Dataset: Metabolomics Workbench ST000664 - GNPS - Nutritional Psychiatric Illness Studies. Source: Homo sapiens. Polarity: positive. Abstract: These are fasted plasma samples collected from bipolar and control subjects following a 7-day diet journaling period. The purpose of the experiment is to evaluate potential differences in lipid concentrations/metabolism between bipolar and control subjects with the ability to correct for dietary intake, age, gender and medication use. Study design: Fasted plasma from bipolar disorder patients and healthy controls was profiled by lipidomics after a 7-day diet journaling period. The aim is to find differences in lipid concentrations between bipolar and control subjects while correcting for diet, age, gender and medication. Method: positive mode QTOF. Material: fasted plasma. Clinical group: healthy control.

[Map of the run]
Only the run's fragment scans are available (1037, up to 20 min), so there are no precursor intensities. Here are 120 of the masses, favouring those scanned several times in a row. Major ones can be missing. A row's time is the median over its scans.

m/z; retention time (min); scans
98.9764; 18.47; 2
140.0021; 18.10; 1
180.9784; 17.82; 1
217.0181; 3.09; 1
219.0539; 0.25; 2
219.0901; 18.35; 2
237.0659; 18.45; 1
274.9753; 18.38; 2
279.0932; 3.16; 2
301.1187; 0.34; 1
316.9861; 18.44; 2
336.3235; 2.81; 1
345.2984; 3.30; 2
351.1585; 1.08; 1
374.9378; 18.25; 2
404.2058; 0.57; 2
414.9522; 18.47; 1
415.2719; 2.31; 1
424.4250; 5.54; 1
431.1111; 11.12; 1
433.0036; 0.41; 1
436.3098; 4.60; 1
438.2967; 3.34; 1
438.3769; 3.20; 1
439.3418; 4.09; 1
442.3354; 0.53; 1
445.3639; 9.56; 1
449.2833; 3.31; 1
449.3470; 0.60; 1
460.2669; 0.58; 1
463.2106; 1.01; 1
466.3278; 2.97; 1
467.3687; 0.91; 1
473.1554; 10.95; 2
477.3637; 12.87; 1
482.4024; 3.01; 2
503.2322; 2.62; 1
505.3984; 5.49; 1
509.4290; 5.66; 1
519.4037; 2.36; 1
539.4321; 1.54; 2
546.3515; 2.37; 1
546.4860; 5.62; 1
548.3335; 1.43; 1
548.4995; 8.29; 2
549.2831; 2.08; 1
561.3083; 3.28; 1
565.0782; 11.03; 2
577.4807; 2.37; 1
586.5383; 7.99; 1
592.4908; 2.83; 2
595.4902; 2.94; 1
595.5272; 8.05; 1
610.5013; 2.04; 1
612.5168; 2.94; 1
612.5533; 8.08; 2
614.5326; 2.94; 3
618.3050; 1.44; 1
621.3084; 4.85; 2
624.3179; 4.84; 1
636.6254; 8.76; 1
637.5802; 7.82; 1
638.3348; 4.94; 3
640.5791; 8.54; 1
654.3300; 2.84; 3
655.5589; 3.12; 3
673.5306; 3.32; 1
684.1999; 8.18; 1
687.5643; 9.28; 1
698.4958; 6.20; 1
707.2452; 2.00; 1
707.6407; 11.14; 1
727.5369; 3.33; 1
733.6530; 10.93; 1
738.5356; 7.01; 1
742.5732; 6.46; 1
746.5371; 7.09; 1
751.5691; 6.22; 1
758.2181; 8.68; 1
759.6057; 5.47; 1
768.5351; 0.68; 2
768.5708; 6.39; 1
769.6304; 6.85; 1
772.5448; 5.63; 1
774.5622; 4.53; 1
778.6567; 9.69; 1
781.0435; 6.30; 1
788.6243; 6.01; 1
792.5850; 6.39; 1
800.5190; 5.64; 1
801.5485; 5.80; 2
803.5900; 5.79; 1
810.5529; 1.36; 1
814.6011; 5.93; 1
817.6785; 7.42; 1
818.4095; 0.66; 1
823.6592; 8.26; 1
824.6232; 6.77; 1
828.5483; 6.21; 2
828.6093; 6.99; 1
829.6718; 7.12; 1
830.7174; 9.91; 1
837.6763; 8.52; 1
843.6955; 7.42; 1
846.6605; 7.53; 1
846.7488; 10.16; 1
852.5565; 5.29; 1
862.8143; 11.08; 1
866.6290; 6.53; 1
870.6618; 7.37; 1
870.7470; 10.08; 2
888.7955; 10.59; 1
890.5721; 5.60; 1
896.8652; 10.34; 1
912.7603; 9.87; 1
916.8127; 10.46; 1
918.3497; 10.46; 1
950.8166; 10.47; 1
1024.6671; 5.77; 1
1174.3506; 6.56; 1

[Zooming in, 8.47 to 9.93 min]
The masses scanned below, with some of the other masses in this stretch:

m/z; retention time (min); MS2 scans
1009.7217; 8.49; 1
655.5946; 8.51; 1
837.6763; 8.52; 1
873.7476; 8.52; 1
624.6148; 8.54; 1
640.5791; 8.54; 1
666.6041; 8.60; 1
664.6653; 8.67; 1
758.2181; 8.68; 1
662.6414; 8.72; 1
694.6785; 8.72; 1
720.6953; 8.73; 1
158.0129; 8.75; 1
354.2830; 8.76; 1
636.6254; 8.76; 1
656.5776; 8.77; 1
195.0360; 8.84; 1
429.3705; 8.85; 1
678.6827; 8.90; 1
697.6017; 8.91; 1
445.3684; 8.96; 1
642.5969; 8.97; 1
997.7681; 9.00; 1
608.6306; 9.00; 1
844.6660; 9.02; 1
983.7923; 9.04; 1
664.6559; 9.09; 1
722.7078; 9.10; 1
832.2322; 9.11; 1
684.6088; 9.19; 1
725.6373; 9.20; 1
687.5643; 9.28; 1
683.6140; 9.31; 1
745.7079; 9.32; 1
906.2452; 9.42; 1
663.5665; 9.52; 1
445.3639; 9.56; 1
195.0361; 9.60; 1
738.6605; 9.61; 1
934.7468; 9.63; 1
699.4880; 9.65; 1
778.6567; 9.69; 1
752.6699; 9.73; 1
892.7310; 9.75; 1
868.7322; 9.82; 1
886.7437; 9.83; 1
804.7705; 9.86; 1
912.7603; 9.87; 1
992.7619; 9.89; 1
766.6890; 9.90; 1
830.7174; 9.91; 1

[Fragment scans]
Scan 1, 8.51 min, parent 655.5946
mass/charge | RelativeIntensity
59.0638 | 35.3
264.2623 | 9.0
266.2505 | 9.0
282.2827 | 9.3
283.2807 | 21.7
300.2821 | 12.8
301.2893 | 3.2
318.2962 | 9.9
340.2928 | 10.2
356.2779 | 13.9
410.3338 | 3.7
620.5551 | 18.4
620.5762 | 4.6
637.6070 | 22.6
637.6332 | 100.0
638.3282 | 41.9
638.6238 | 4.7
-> Tentative composition C39H79N2O5+. Another ion of the same compound would help confirm this.

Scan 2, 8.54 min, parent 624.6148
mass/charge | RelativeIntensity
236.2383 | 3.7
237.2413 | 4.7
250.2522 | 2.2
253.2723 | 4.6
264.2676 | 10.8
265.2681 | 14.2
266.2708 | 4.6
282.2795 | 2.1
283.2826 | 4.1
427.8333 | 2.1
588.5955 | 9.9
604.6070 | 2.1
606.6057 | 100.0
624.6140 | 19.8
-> Tentative composition C40H80NO3+. What was isolated is the M+2 isotope of that ion.

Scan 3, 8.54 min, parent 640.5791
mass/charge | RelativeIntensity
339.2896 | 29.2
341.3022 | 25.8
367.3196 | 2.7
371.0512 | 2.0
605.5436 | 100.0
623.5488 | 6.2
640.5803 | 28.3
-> The ion is C39H78NO5+.

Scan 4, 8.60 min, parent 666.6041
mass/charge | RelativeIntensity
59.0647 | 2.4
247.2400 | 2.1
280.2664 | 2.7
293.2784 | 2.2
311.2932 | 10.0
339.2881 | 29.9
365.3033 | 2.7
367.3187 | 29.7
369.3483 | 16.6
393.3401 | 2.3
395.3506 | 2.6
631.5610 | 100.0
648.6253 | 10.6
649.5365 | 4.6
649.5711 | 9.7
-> The ion is C41H80NO5+.

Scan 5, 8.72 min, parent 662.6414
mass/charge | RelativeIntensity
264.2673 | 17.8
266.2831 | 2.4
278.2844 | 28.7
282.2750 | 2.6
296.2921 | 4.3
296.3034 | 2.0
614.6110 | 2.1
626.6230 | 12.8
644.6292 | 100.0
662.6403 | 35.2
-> Tentative composition C43H84NO3+. A better scan would help confirm this.

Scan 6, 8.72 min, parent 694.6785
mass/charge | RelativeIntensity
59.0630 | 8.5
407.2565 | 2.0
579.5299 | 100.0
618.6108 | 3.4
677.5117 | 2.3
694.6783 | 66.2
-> Reads as inorganic or metal-containing ion. (p = 0.80)

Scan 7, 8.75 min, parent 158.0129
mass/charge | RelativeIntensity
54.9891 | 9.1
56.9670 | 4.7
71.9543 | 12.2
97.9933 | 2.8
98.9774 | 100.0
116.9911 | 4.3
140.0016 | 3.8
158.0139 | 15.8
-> Reads as inorganic or metal-containing ion. (p = 0.80)

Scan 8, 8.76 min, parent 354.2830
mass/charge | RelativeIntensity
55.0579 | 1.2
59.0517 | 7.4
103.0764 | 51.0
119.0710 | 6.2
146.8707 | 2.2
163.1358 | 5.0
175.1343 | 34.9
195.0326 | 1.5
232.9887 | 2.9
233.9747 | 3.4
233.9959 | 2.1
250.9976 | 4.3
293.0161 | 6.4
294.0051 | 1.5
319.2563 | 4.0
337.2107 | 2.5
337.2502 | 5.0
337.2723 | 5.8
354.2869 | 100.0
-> C17H40NO6+; most likely C17H36O6 as [M+NH4]+. No structure assigned. A better scan would help confirm this. (p = 0.80).
Peak formulas, by exact mass: 354.2869 C17H40NO6+ (precursor) | 175.1343 C9H19O3+ | 119.0710 C5H11O3+ | 103.0764 C5H11O2+
Chance of each structure for C17H36O6 [M+NH4]+: 15% CCCCOCCOCCOCOCCOCCOCCCC | 85% none of these

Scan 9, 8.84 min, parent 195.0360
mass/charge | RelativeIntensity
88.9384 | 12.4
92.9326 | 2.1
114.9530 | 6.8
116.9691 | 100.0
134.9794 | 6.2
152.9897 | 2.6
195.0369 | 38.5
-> Reads as inorganic or metal-containing ion. (p = 0.80)

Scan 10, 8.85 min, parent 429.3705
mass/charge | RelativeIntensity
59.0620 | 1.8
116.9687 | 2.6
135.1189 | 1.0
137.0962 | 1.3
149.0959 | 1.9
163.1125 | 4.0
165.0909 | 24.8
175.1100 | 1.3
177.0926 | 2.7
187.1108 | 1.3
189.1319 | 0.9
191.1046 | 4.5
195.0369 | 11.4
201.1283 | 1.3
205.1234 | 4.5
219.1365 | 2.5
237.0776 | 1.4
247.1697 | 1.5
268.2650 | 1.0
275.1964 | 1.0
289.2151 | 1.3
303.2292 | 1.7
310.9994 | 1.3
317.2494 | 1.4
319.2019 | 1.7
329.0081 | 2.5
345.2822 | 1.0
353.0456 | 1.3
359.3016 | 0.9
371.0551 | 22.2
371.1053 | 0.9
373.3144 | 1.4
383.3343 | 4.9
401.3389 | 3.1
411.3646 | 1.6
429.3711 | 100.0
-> C29H49O2+; most likely C29H48O2 as [M+H]+. No structure assigned.

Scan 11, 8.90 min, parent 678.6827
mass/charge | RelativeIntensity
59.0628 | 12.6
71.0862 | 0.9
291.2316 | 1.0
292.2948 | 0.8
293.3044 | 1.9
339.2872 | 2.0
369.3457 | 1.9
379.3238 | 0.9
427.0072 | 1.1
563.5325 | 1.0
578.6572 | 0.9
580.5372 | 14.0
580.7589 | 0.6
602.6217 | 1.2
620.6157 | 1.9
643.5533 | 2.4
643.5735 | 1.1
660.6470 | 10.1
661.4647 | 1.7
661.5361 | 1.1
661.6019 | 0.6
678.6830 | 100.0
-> Reads as inorganic or metal-containing ion. (p = 0.80)

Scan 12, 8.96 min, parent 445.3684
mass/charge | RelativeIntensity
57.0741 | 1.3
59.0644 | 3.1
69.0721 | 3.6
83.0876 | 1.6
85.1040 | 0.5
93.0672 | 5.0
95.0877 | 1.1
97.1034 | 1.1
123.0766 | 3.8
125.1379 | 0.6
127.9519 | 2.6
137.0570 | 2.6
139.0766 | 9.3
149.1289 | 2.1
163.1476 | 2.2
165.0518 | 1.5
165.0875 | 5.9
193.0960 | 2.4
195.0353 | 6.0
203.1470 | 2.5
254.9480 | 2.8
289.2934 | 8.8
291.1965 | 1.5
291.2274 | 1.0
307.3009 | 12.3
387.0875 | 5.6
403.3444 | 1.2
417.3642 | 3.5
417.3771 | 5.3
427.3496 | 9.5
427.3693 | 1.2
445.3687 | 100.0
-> Tentative composition C29H49O3+. The call may need more than this one scan.

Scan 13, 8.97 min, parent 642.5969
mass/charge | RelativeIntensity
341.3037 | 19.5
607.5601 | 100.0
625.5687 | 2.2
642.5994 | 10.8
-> The ion is C39H80NO5+.

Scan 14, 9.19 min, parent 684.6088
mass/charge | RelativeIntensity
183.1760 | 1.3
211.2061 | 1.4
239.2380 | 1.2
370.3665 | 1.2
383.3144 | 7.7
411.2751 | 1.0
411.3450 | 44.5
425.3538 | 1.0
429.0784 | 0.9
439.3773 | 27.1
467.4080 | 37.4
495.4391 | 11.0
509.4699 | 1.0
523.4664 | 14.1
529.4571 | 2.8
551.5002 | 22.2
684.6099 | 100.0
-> triacylglycerol; TG 38:0; C41H78O6; [M+NH4]+. Only the total of carbons and double bonds is known.
Peak formulas, by exact mass: 684.6099 C41H82NO6+ (precursor) | 551.5002 C35H67O4+ | 495.4391 C31H59O4+ | 467.4080 C29H55O4+ | 439.3773 C27H51O4+ | 411.3450 C25H47O4+ | 383.3144 C23H43O4+

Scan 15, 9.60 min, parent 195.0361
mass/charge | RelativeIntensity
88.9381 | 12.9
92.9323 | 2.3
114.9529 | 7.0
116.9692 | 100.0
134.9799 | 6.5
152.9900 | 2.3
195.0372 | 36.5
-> Reads as inorganic or metal-containing ion. (p = 0.80)

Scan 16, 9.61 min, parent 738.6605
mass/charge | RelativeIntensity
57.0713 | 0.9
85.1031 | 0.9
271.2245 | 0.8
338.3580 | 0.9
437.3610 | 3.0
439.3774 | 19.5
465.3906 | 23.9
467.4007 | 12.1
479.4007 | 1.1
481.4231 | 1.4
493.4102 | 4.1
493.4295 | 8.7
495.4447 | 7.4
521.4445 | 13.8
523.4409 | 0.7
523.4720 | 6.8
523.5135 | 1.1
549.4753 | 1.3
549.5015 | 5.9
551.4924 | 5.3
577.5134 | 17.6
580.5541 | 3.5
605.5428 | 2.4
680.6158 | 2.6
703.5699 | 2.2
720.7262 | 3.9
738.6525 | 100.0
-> Formula only (level 4): ion C45H88NO6+; adduct uncertain.
Peak formulas, by exact mass: 680.6158 C42H82NO5+ (loss of C3H6O) | 523.5135 C34H67O3+ | 523.4720 C33H63O4+ | 495.4447 C31H59O4+ | 493.4295 C31H57O4+ | 481.4231 C30H57O4+ | 439.3774 C27H51O4+ | 437.3610 C27H49O4+

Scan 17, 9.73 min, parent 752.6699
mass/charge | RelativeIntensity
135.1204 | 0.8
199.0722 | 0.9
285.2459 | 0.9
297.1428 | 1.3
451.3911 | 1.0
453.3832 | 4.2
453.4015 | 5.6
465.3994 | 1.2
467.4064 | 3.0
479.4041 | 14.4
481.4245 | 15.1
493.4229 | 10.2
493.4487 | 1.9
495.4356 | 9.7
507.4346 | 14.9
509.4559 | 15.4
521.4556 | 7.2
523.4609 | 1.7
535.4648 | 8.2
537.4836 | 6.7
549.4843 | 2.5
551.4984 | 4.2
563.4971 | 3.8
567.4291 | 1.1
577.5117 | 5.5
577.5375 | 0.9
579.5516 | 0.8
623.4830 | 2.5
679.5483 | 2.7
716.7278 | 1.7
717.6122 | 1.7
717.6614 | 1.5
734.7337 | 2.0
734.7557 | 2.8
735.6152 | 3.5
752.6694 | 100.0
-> The ion is best explained as C46H90NO6+.
Peak formulas, by exact mass: 752.6694 C46H90NO6+ (precursor) | 521.4556 C33H61O4+ | 509.4559 C32H61O4+ | 493.4229 C31H57O4+ | 481.4245 C30H57O4+

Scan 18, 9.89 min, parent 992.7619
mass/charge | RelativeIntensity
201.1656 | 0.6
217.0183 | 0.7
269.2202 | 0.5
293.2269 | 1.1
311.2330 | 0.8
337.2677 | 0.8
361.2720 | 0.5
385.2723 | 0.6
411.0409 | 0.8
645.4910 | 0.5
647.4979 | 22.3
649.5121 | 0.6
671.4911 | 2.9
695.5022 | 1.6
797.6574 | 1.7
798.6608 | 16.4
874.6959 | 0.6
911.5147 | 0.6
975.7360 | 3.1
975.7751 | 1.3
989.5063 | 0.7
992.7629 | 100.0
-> Level 4: C65H102NO6+.
Peak formulas, by exact mass: 992.7629 C65H102NO6+ (precursor) | 797.6574 C58H85O+ | 695.5022 C47H67O4+ | 293.2269 C22H29+

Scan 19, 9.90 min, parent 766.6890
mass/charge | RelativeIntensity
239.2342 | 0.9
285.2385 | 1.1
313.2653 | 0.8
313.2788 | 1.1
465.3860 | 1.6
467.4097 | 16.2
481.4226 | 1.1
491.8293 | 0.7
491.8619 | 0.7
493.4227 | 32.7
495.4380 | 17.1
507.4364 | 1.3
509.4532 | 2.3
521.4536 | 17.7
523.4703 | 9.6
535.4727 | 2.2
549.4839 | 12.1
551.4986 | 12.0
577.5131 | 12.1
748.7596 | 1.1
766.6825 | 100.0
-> Formula only (level 4): ion C47H92NO6+; adduct uncertain.
Peak formulas, by exact mass: 535.4727 C34H63O4+ | 523.4703 C33H63O4+ | 521.4536 C33H61O4+ | 495.4380 C31H59O4+ | 493.4227 C31H57O4+ | 467.4097 C29H55O4+

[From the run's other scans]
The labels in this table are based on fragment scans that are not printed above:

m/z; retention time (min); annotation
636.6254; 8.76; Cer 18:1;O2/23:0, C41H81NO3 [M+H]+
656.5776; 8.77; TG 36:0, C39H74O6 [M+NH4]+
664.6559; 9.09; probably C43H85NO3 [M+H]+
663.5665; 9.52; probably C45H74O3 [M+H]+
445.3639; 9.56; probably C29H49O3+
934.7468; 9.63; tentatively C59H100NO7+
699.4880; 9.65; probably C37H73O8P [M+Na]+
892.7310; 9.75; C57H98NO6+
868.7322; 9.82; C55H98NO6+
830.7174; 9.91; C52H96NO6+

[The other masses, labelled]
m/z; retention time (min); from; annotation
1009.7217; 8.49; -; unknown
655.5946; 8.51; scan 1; tentatively C39H79N2O5+
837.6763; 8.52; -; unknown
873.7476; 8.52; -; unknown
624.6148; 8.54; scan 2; perhaps an isotope peak of C40H80NO3+
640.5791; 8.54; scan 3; probably C39H78NO5+
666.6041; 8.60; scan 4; probably C41H80NO5+
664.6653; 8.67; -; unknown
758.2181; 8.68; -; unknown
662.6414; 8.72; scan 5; tentatively C43H84NO3+
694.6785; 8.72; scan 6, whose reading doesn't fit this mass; unknown
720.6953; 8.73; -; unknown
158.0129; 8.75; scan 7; probably an inorganic or metal-containing ion
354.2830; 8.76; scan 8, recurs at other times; probably C17H36O6 [M+NH4]+ (perhaps background, or a peak's tail)
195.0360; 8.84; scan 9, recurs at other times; probably an inorganic or metal-containing ion (perhaps background, or a peak's tail)
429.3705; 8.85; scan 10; probably C29H48O2 [M+H]+
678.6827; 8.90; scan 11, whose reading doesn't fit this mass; unknown
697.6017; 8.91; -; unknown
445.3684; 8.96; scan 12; tentatively C29H49O3+
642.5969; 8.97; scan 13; probably C39H80NO5+
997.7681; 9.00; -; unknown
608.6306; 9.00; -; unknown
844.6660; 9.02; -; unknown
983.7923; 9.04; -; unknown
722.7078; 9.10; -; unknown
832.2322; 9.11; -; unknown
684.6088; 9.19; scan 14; TG 38:0, C41H78O6 [M+NH4]+
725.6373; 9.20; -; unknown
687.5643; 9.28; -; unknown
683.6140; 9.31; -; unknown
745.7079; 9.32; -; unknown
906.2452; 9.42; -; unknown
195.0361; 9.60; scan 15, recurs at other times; probably an inorganic or metal-containing ion (perhaps background, or a peak's tail)
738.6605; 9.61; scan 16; C45H88NO6+
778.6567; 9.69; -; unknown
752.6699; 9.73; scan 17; C46H90NO6+
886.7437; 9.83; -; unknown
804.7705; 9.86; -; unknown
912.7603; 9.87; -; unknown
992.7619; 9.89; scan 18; C65H102NO6+
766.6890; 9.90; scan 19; C47H92NO6+